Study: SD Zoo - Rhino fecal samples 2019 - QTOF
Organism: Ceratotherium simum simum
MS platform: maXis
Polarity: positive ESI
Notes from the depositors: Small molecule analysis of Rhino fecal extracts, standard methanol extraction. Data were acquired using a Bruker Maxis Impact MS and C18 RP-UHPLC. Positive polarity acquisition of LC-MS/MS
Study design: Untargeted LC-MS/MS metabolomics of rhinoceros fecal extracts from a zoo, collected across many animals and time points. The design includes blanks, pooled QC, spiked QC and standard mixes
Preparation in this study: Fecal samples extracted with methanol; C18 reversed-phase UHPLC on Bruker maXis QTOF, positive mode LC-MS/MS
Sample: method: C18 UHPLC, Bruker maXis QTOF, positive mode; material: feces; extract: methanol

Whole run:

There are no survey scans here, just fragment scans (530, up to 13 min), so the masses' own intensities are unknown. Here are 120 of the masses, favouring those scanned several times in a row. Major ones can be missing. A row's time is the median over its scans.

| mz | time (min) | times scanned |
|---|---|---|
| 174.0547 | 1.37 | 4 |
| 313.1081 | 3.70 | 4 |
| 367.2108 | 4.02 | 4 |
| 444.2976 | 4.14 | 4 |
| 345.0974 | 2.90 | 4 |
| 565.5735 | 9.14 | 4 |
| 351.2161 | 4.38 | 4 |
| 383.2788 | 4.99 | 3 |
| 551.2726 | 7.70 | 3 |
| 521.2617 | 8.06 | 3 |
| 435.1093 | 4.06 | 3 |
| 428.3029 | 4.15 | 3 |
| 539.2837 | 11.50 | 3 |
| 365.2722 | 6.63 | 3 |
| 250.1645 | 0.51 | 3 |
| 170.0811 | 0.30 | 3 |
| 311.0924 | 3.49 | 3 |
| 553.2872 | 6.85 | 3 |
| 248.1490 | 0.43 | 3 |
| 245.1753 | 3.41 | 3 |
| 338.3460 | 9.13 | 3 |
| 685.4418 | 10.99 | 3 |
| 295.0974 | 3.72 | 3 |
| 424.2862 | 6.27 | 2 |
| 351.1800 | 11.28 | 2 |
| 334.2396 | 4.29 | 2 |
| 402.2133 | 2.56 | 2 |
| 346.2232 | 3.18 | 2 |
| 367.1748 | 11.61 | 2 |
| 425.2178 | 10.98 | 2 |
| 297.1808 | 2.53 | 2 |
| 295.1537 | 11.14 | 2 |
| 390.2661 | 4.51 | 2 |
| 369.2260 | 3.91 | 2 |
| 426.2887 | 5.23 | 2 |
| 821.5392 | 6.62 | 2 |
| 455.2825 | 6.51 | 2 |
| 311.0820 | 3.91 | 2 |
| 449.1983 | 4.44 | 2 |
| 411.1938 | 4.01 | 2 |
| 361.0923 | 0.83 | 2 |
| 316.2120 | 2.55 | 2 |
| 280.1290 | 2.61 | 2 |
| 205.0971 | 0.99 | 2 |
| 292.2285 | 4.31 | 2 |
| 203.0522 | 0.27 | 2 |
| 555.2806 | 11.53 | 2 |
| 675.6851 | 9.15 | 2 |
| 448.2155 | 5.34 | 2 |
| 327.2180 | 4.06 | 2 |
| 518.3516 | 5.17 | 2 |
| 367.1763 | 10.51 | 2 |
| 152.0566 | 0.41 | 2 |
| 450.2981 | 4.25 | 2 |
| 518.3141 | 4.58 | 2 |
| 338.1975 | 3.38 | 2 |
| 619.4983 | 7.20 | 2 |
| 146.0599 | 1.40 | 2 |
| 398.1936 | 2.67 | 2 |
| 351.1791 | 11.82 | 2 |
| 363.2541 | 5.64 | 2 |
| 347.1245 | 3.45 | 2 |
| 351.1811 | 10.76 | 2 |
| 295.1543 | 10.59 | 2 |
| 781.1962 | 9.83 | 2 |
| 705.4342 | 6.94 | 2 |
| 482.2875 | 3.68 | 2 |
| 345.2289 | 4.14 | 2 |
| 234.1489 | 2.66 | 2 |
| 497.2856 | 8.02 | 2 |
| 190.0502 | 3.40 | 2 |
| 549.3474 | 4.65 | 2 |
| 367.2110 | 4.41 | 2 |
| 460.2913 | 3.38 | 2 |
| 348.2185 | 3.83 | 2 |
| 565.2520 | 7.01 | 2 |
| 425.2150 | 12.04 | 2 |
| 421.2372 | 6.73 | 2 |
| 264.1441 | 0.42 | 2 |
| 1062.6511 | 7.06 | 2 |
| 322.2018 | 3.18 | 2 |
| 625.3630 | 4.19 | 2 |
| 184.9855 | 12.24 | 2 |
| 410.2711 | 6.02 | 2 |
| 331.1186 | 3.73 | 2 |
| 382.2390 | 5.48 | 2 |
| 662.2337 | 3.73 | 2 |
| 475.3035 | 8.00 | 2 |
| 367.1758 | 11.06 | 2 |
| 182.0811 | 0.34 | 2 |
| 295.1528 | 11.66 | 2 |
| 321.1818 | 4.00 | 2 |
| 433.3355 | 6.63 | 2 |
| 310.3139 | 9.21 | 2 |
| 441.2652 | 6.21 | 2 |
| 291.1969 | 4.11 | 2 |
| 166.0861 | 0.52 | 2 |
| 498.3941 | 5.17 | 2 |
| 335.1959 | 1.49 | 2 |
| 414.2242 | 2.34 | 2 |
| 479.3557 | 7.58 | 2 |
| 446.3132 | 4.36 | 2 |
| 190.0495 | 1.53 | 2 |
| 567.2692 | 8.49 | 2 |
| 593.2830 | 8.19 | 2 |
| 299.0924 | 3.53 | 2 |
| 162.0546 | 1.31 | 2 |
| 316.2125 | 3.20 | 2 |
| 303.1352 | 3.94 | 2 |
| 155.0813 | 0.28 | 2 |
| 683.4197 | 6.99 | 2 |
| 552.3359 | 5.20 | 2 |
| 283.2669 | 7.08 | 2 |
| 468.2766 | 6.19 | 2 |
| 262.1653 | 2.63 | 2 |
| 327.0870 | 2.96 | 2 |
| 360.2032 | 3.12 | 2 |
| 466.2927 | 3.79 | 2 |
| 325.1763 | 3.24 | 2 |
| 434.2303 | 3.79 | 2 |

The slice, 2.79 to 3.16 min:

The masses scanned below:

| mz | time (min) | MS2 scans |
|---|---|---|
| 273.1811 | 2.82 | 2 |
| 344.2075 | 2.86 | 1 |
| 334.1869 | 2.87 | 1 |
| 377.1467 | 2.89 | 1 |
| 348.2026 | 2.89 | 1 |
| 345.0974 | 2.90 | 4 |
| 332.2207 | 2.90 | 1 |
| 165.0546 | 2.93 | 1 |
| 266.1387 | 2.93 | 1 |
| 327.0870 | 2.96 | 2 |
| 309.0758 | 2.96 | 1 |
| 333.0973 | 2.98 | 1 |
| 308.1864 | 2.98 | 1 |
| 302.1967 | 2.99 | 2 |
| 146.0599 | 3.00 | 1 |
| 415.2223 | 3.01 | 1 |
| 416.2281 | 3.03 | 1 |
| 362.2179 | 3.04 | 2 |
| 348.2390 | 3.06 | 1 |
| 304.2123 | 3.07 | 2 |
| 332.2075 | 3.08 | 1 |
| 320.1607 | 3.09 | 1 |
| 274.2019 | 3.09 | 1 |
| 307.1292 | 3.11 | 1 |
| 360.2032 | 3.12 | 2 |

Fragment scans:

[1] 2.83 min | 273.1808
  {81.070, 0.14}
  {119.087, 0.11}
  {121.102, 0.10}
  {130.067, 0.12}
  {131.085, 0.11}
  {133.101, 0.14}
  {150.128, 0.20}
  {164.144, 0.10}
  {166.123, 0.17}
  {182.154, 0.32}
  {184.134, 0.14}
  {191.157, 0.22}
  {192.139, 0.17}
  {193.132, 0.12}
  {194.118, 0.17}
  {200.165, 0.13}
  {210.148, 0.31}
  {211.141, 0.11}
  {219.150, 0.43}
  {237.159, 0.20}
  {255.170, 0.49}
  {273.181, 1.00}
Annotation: Ion formula probably C13H25N2O4+. Estimated probability 0.74.
Fragment ions:
273.181 = C13H25N2O4+ (precursor)
255.170 = C13H23N2O3+ (H2O lost)
237.159 = C13H21N2O2+ (2 H2O lost)
219.150 = C13H19N2O+ (3 H2O lost)
210.148 = C12H20NO2+ (CH5NO2 lost)
200.165 = C11H22NO2+ (C2H3NO2 lost)
194.118 = C11H16NO2+
192.139 = C12H18NO+
184.134 = C10H18NO2+ (C3H7NO2 lost)
182.154 = C11H20NO+ (C2H5NO3 lost)
166.123 = C10H16NO+
164.144 = C11H18N+
150.128 = C10H16N+
133.101 = C10H13+
131.085 = C10H11+
121.102 = C9H13+
119.087 = C9H11+
81.070 = C6H9+

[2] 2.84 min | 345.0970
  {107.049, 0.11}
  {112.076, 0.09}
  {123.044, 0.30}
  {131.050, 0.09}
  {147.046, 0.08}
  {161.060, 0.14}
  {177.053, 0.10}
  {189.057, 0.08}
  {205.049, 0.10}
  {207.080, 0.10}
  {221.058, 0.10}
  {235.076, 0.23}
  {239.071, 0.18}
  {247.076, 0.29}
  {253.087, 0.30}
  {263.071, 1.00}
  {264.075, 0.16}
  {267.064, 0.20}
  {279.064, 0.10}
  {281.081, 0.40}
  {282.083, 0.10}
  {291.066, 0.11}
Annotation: C18H17O7+; most likely C18H16O7 as [M+H]+. No structure assigned. Estimated probability 0.82.
Fragment ions:
291.066 = C18H11O4+ (3 H2O lost)
281.081 = C17H13O4+ (CH2O2 + H2O lost)
279.064 = C17H11O4+
267.064 = C16H11O4+ (C2H6O3 lost)
263.071 = C17H11O3+
253.087 = C16H13O3+ (C2H4O4 lost)
247.076 = C17H11O2+
239.071 = C15H11O3+
235.076 = C16H11O2+
221.058 = C15H9O2+
207.080 = C15H11O+
205.049 = C11H9O4+
177.053 = C10H9O3+
161.060 = C10H9O2+
131.050 = C9H7O+
123.044 = C7H7O2+
107.049 = C7H7O+

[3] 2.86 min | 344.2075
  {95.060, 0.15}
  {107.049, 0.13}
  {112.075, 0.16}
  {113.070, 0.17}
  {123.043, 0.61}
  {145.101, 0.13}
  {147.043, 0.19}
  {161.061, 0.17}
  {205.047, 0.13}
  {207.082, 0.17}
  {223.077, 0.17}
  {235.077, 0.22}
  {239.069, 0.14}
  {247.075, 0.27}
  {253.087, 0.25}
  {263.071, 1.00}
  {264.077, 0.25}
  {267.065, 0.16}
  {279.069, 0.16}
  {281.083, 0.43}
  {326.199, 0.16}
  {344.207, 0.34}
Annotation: Likely calcium adduct ion: CaC17H36O2S+. Estimated probability 0.65.

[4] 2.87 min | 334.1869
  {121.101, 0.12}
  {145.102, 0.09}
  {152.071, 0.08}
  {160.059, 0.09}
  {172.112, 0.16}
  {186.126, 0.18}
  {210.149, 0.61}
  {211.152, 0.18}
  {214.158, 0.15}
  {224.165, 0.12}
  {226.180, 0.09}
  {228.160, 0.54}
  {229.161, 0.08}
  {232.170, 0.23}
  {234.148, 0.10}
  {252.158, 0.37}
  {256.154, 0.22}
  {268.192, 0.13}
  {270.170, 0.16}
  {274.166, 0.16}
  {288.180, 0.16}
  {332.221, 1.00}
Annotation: Mass differences fit CH2O2 to 288.180, C2H4O2 to 274.166, CH2O2 + H2O to 270.170. By mass alone: 172.112 C12H14N+, 145.102 C11H13+, 121.101 C9H13+.

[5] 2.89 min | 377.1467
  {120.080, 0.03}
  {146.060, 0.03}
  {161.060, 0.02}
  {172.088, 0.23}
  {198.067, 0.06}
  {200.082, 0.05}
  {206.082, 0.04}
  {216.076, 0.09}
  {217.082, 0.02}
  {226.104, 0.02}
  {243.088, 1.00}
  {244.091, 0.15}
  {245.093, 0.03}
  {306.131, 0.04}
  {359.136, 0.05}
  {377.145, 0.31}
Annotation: [M+H]+ of C17H20N4O6: Riboflavin, Cc1cc2nc3c(=O)[nH]c(=O)nc-3n(CC(O)C(O)C(O)CO)c2cc1C. Estimated probability 0.92.
Chance of each structure for C17H20N4O6 [M+H]+:
Riboflavin, Cc1cc2nc3c(=O)[nH]c(=O)nc-3n(CC(O)C(O)C(O)CO)c2cc1C 92%
none of these 8%
Fragment ions:
377.145 = C17H21N4O6+ (precursor)
359.136 = C17H19N4O5+ (H2O lost)
216.076 = C11H10N3O2+
200.082 = C11H10N3O+
198.067 = C11H8N3O+
172.088 = C10H10N3+

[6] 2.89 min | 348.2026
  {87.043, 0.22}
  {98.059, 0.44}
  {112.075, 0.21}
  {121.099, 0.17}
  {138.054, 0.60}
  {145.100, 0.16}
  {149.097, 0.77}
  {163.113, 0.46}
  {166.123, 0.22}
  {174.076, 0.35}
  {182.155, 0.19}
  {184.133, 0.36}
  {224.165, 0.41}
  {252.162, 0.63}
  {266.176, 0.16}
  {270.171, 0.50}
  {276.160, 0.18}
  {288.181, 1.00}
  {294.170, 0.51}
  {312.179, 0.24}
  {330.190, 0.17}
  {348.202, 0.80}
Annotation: Ion formula probably C16H30NO7+. Estimated probability 0.79.
Fragment ions:
348.202 = C16H30NO7+ (precursor)
330.190 = C16H28NO6+ (H2O lost)
312.179 = C16H26NO5+ (2 H2O lost)
294.170 = C16H24NO4+ (3 H2O lost)
288.181 = C14H26NO5+ (C2H4O2 lost)
276.160 = C16H22NO3+
270.171 = C14H24NO4+ (C2H6O3 lost)
266.176 = C15H24NO3+
224.165 = C13H22NO2+
184.133 = C10H18NO2+
182.155 = C11H20NO+
174.076 = C7H12NO4+
166.123 = C10H16NO+
163.113 = C11H15O+
149.097 = C10H13O+
145.100 = C11H13+
138.054 = C7H8NO2+
112.075 = C6H10NO+
98.059 = C5H8NO+
87.043 = C4H7O2+

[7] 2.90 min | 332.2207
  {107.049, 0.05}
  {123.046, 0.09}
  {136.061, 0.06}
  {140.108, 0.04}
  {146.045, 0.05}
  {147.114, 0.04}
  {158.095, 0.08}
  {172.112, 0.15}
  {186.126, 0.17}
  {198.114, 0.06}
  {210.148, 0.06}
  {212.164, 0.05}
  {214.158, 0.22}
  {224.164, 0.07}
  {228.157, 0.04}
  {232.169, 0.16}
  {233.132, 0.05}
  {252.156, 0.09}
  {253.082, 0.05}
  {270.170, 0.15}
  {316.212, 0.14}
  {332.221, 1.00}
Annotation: Ion formula probably C20H30NO3+. This scan alone may not settle the call.

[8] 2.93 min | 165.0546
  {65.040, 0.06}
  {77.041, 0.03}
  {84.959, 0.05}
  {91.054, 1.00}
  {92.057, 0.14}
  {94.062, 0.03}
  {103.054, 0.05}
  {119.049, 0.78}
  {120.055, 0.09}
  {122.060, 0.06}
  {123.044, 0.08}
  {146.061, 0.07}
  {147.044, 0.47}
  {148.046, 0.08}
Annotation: Ion formula C9H9O3+; adduct and structure open. Estimated probability 1.00.
Fragment ions:
147.044 = C9H7O2+ (H2O lost)
123.044 = C7H7O2+ (C2H2O lost)
119.049 = C8H7O+ (CH2O2 lost)
103.054 = C8H7+ (CH2O3 lost)
91.054 = C7H7+ (C2H2O3 lost)
65.040 = C5H5+

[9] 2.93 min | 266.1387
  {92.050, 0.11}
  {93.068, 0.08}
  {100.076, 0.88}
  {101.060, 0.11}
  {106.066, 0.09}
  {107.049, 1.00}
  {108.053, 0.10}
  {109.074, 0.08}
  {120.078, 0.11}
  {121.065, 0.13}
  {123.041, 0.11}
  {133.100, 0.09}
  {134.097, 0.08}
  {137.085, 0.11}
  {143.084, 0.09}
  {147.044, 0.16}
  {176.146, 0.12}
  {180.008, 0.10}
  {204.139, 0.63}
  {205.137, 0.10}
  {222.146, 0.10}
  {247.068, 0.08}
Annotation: Ion formula C14H20NO4+; adduct and structure open. Estimated probability 0.95.
Fragment ions:
204.139 = C13H18NO+ (CH2O3 lost)
147.044 = C9H7O2+
134.097 = C9H12N+
133.100 = C10H13+
121.065 = C8H9O+
107.049 = C7H7O+
106.066 = C7H8N+
101.060 = C5H9O2+
100.076 = C5H10NO+
92.050 = C6H6N+

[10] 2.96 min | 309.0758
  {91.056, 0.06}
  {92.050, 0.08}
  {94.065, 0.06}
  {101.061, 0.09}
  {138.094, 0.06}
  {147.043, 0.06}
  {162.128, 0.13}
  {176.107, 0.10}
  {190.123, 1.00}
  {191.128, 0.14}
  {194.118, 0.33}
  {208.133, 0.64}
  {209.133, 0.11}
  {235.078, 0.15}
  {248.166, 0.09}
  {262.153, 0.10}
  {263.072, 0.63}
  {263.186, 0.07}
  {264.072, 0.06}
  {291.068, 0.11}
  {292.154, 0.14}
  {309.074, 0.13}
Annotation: Ion formula probably C12H19Cl2N2O3+. Estimated probability 0.51.
Fragment ions:
309.074 = C12H19Cl2N2O3+ (precursor)
291.068 = C12H17Cl2N2O2+ (H2O lost)
263.072 = C11H17Cl2N2O+ (CH2O2 lost)
235.078 = C10H17Cl2N2+ (C2H2O3 lost)
208.133 = C12H18NO2+
194.118 = C11H16NO2+
190.123 = C12H16NO+
176.107 = C11H14NO+
162.128 = C11H16N+
147.043 = C9H7O2+
101.061 = C5H9O2+
94.065 = C6H8N+
92.050 = C6H6N+
91.056 = C7H7+

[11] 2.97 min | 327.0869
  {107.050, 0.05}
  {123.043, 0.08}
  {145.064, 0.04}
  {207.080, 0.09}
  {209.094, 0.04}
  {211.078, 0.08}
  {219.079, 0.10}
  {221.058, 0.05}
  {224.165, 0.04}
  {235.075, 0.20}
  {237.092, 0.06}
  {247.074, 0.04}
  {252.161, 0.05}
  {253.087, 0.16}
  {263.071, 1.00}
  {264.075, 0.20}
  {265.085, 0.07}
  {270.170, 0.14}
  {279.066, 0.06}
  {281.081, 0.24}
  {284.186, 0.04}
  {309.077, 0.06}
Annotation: Elutes with scan 2, and the two masses fit one molecule, C18H16O7, as [M+H]+ there and [M+H-H2O]+ here. That would make the ion C18H15O6+.
Fragment ions:
309.077 = C18H13O5+ (H2O lost)
281.081 = C17H13O4+ (CH2O2 lost)
279.066 = C17H11O4+ (CH4O2 lost)
265.085 = C17H13O3+ (CH2O3 lost)
263.071 = C17H11O3+ (CH2O2 + H2O lost)
253.087 = C16H13O3+ (C2H2O3 lost)
237.092 = C16H13O2+ (C2H2O4 lost)
235.075 = C16H11O2+ (C2H4O4 lost)
221.058 = C15H9O2+
219.079 = C16H11O+
207.080 = C15H11O+
123.043 = C7H7O2+
107.050 = C7H7O+

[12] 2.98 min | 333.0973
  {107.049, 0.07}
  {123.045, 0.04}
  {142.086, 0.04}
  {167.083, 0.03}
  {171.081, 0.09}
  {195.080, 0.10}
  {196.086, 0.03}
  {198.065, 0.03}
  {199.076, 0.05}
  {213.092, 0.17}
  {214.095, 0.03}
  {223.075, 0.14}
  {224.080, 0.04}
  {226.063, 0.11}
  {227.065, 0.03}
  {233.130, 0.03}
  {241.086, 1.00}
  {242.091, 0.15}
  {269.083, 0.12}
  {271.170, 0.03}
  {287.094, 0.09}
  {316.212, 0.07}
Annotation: C17H17O7+; most likely C17H16O7 as [M+H]+. No structure assigned. Estimated probability 0.97.
Fragment ions:
287.094 = C16H15O5+ (CH2O2 lost)
269.083 = C16H13O4+ (CH2O2 + H2O lost)
241.086 = C15H13O3+ (C2H4O4 lost)
223.075 = C15H11O2+
213.092 = C14H13O2+
199.076 = C13H11O2+
195.080 = C14H11O+
171.081 = C12H11O+
123.045 = C7H7O2+
107.049 = C7H7O+

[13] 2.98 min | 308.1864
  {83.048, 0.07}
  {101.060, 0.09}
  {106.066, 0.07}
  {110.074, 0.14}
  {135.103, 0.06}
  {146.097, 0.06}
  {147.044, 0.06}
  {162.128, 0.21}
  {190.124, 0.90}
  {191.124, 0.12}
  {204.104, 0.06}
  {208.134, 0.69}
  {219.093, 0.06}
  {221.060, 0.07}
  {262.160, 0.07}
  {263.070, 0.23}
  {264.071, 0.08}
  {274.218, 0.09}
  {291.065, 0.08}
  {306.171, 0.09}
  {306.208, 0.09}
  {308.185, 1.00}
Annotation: C17H26NO4+; most likely C17H25NO4 as [M+H]+. No structure assigned. Estimated probability 0.80.
Fragment ions:
308.185 = C17H26NO4+ (precursor)
208.134 = C12H18NO2+
190.124 = C12H16NO+
162.128 = C11H16N+
147.044 = C9H7O2+
146.097 = C10H12N+
106.066 = C7H8N+
101.060 = C5H9O2+
83.048 = C5H7O+

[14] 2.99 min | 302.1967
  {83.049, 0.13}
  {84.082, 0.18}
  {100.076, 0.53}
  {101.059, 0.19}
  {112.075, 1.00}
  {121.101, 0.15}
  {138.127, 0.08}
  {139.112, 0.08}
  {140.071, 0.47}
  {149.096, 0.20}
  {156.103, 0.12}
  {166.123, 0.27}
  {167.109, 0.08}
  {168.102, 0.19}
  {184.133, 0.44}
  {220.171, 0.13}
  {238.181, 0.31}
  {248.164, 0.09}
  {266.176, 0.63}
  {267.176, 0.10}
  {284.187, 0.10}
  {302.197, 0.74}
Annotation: Ion formula C15H28NO5+; adduct and structure open. Estimated probability 1.00.
Fragment ions:
302.197 = C15H28NO5+ (precursor)
284.187 = C15H26NO4+ (H2O lost)
266.176 = C15H24NO3+ (2 H2O lost)
248.164 = C15H22NO2+ (3 H2O lost)
238.181 = C14H24NO2+ (CH2O2 + H2O lost)
220.171 = C14H22NO+
184.133 = C10H18NO2+
168.102 = C9H14NO2+
166.123 = C10H16NO+
156.103 = C8H14NO2+
149.096 = C10H13O+
140.071 = C7H10NO2+
139.112 = C9H15O+
138.127 = C9H16N+
121.101 = C9H13+
112.075 = C6H10NO+
101.059 = C5H9O2+
100.076 = C5H10NO+
84.082 = C5H10N+
83.049 = C5H7O+

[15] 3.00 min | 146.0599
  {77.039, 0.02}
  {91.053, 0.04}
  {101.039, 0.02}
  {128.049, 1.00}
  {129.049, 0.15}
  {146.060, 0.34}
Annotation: Ion formula C9H8NO+; adduct and structure open. Estimated probability 1.00.
Fragment ions:
146.060 = C9H8NO+ (precursor)
128.049 = C9H6N+ (H2O lost)

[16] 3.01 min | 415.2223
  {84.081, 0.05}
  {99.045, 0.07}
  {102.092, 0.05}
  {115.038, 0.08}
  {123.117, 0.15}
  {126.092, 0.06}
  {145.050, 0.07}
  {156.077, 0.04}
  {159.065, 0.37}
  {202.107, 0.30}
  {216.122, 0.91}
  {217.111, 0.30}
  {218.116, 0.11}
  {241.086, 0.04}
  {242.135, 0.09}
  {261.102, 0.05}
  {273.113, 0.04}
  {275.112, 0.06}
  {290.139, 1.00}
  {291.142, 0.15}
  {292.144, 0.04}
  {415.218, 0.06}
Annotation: By mass alone: 123.117 C9H15+, 99.045 C5H7O2+, 84.081 C5H10N+.

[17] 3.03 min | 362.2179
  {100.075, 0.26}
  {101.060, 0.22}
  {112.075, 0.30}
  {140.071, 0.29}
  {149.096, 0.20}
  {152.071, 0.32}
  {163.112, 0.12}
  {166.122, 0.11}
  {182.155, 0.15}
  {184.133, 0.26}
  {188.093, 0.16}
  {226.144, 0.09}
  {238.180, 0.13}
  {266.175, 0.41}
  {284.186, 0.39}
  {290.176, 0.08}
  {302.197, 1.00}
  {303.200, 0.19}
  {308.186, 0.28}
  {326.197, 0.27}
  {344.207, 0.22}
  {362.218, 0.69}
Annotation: C17H32NO7+; most likely C17H31NO7 as [M+H]+. No structure assigned. Estimated probability 0.98.
Fragment ions:
362.218 = C17H32NO7+ (precursor)
344.207 = C17H30NO6+ (H2O lost)
326.197 = C17H28NO5+ (2 H2O lost)
308.186 = C17H26NO4+ (3 H2O lost)
302.197 = C15H28NO5+ (C2H4O2 lost)
290.176 = C17H24NO3+
284.186 = C15H26NO4+ (C2H6O3 lost)
266.175 = C15H24NO3+
238.180 = C14H24NO2+
226.144 = C12H20NO3+
188.093 = C8H14NO4+
184.133 = C10H18NO2+
182.155 = C11H20NO+
166.122 = C10H16NO+
163.112 = C11H15O+
152.071 = C8H10NO2+
149.096 = C10H13O+
140.071 = C7H10NO2+
112.075 = C6H10NO+
101.060 = C5H9O2+
100.075 = C5H10NO+

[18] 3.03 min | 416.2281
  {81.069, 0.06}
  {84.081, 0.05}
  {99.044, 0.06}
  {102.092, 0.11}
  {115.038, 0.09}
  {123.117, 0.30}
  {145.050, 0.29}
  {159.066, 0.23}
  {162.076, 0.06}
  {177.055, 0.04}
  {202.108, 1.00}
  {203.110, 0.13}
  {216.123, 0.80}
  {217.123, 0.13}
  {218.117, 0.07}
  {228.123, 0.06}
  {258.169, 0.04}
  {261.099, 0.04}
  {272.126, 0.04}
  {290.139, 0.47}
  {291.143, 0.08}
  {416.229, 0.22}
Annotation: C20H34NO8+; most likely C20H33NO8 as [M+H]+. No structure assigned. This scan alone may not settle the call. Estimated probability 0.76.
Chance of each structure for C20H33NO8 [M+H]+:
COC(=O)CCC(=O)OCCN1C(C)(C)CC(OC(=O)CCC(=O)O)CC1(C)C (in silico) 10%
none of these 90%
Fragment ions:
228.123 = C11H18NO4+
218.117 = C13H16NO2+
217.123 = C14H17O2+
216.123 = C10H18NO4+
202.108 = C9H16NO4+
162.076 = C6H12NO4+
159.066 = C7H11O4+
145.050 = C6H9O4+
123.117 = C9H15+
115.038 = C5H7O3+
102.092 = C5H12NO+
99.044 = C5H7O2+
84.081 = C5H10N+
81.069 = C6H9+

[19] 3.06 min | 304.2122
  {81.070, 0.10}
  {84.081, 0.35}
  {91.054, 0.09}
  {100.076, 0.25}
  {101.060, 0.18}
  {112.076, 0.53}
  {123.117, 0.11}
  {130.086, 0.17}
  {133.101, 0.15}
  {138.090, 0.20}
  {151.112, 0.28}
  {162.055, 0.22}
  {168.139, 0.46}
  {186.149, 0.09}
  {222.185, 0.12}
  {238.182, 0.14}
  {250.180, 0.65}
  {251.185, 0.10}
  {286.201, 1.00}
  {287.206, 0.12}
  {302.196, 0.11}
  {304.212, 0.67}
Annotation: C15H30NO5+; most likely C15H29NO5 as [M+H]+. No structure assigned. Estimated probability 0.99. Class: Fatty Acyls.
Chance of each structure for C15H29NO5 [M+H]+:
O=C(O)CCCCCCCC(O)CNCCCCC(=O)O (in silico) 11%
none of these 89%
Fragment ions:
304.212 = C15H30NO5+ (precursor)
286.201 = C15H28NO4+ (H2O lost)
250.180 = C15H24NO2+ (3 H2O lost)
222.185 = C14H24NO+
186.149 = C10H20NO2+
168.139 = C10H18NO+
151.112 = C10H15O+
138.090 = C8H12NO+
133.101 = C10H13+
130.086 = C6H12NO2+
123.117 = C9H15+
112.076 = C6H10NO+
101.060 = C5H9O2+
100.076 = C5H10NO+
91.054 = C7H7+
84.081 = C5H10N+
81.070 = C6H9+

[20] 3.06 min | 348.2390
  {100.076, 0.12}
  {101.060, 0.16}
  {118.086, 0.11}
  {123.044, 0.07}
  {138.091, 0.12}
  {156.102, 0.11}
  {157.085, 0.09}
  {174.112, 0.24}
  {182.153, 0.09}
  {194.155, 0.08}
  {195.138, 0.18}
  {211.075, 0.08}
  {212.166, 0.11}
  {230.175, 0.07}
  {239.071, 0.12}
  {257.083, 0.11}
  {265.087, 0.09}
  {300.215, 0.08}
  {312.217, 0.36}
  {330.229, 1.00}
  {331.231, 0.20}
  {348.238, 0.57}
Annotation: C17H34NO6+; most likely C17H33NO6 as [M+H]+. No structure assigned. Estimated probability 0.81.
Fragment ions:
348.238 = C17H34NO6+ (precursor)
330.229 = C17H32NO5+ (H2O lost)
312.217 = C17H30NO4+ (2 H2O lost)
300.215 = C16H30NO4+ (CH4O2 lost)
230.175 = C12H24NO3+
212.166 = C12H22NO2+
182.153 = C11H20NO+
174.112 = C8H16NO3+
157.085 = C8H13O3+
156.102 = C8H14NO2+
138.091 = C8H12NO+
123.044 = C7H7O2+
118.086 = C5H12NO2+
101.060 = C5H9O2+
100.076 = C5H10NO+

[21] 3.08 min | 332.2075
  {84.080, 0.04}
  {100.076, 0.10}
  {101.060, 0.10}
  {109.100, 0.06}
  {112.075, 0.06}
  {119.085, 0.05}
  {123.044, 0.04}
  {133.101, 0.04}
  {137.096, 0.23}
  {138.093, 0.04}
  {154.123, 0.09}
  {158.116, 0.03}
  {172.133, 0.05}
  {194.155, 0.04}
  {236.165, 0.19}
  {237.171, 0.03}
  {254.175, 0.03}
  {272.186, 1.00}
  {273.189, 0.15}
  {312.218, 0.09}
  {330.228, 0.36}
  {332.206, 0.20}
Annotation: C16H30NO6+; most likely C16H29NO6 as [M+H]+. No structure assigned. This scan alone may not settle the call. Estimated probability 0.73.
Fragment ions:
332.206 = C16H30NO6+ (precursor)
272.186 = C14H26NO4+ (C2H4O2 lost)
236.165 = C14H22NO2+
172.133 = C9H18NO2+
154.123 = C9H16NO+
137.096 = C9H13O+
123.044 = C7H7O2+
119.085 = C9H11+
112.075 = C6H10NO+
109.100 = C8H13+
101.060 = C5H9O2+
100.076 = C5H10NO+

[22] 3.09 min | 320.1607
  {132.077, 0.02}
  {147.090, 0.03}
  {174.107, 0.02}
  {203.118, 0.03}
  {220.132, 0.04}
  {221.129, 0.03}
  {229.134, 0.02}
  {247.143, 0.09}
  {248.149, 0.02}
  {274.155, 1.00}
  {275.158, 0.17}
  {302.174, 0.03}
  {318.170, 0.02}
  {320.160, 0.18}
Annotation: C16H22N3O4+; most likely C16H21N3O4 as [M+H]+. No structure assigned. Estimated probability 0.82.
Fragment ions:
320.160 = C16H22N3O4+ (precursor)
274.155 = C15H20N3O2+ (CH2O2 lost)
247.143 = C14H19N2O2+ (C2H3NO2 lost)

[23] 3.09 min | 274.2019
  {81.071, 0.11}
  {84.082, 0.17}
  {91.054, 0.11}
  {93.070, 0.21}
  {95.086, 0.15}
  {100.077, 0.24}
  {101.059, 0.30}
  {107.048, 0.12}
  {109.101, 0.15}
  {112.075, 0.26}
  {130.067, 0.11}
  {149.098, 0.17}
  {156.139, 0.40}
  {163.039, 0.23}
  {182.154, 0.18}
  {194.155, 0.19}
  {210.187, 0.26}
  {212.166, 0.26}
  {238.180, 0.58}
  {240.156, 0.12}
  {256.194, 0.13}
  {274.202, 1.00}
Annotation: C14H28NO4+; most likely C14H27NO4 as [M+H]+. No structure assigned. Estimated probability 0.93.
Chance of each structure for C14H27NO4 [M+H]+:
O=C(O)CCCCCCCCNCCCCC(=O)O (in silico) 15%
none of these 85%
Fragment ions:
274.202 = C14H28NO4+ (precursor)
238.180 = C14H24NO2+ (2 H2O lost)
212.166 = C12H22NO2+ (C2H6O2 lost)
210.187 = C13H24NO+ (CH2O2 + H2O lost)
194.155 = C12H20NO+
182.154 = C11H20NO+ (C3H8O3 lost)
156.139 = C9H18NO+
112.075 = C6H10NO+
109.101 = C8H13+
107.048 = C7H7O+
101.059 = C5H9O2+
100.077 = C5H10NO+
95.086 = C7H11+
93.070 = C7H9+
91.054 = C7H7+
84.082 = C5H10N+
81.071 = C6H9+

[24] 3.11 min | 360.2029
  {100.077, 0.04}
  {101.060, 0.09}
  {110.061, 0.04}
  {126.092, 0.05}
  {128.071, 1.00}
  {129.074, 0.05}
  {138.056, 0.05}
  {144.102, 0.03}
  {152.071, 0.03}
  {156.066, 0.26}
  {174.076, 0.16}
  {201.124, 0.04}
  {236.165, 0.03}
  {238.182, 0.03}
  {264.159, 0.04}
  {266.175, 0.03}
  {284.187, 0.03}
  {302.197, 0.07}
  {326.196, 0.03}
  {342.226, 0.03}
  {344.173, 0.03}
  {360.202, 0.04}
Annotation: C17H30NO7+; most likely C17H29NO7 as [M+H]+. No structure assigned. Estimated probability 0.86.
Fragment ions:
360.202 = C17H30NO7+ (precursor)
302.197 = C15H28NO5+ (C2H2O2 lost)
264.159 = C15H22NO3+
174.076 = C7H12NO4+
156.066 = C7H10NO3+
138.056 = C7H8NO2+
128.071 = C6H10NO2+
126.092 = C7H12NO+
101.060 = C5H9O2+
100.077 = C5H10NO+

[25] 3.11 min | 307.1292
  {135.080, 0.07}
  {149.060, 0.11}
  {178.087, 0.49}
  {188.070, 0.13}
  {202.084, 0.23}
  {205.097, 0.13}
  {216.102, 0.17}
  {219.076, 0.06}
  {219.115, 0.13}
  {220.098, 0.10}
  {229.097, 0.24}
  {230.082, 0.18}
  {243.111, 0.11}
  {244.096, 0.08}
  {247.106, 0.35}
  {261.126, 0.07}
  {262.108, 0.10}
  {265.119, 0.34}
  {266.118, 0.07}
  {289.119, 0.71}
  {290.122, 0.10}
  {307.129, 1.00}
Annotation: Ion formula C15H19N2O5+; adduct and structure open. Estimated probability 0.98.
Fragment ions:
307.129 = C15H19N2O5+ (precursor)
289.119 = C15H17N2O4+ (H2O lost)
265.119 = C13H17N2O4+ (C2H2O lost)
262.108 = C14H16NO4+ (CH3NO lost)
261.126 = C14H17N2O3+ (CH2O2 lost)
247.106 = C13H15N2O3+ (C2H4O2 lost)
244.096 = C14H14NO3+ (CH5NO2 lost)
243.111 = C14H15N2O2+ (CH2O2 + H2O lost)
230.082 = C13H12NO3+ (C2H7NO2 lost)
229.097 = C13H13N2O2+ (C2H6O3 lost)
220.098 = C12H14NO3+ (C3H5NO2 lost)
219.076 = C11H11N2O3+ (C4H8O2 lost)
216.102 = C13H14NO2+ (C2H5NO3 lost)
205.097 = C11H13N2O2+
188.070 = C11H10NO2+
178.087 = C10H12NO2+
149.060 = C9H9O2+
135.080 = C9H11O+

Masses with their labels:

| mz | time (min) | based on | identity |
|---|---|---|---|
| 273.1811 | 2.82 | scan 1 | tentatively C13H25N2O4+ |
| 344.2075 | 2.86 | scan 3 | probably a calcium adduct ion |
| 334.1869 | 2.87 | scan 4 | unknown |
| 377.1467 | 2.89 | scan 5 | Riboflavin, C17H20N4O6 [M+H]+ |
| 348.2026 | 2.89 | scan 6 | tentatively C16H30NO7+ |
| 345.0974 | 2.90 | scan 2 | probably C18H16O7 [M+H]+ |
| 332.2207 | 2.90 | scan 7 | tentatively C20H30NO3+ |
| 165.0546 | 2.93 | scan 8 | C9H9O3+ |
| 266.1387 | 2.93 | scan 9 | C14H20NO4+ |
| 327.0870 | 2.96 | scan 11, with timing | probably [M+H-H2O]+ of the molecule that gives 345.0974 (C18H16O7) |
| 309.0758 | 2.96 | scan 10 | tentatively C12H19Cl2N2O3+ |
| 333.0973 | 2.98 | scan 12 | probably C17H16O7 [M+H]+ |
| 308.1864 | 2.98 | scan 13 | probably C17H25NO4 [M+H]+ |
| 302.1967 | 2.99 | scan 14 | C15H28NO5+ |
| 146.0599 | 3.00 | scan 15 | C9H8NO+ |
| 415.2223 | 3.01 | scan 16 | unknown |
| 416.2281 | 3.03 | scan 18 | probably C20H33NO8 [M+H]+ |
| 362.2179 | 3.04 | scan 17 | probably C17H31NO7 [M+H]+ |
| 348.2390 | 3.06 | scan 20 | probably C17H33NO6 [M+H]+ |
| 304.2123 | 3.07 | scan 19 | probably C15H29NO5 [M+H]+ |
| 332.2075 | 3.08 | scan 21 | probably C16H29NO6 [M+H]+ |
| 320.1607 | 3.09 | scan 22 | probably C16H21N3O4 [M+H]+ |
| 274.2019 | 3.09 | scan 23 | probably C14H27NO4 [M+H]+ |
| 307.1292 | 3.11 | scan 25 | C15H19N2O5+ |
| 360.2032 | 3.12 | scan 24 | probably C17H29NO7 [M+H]+ |

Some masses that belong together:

- At 2.90 min, 2 masses probably come from one molecule, C18H16O7: 345.0974 [M+H]+ and 327.0870 [M+H-H2O]+.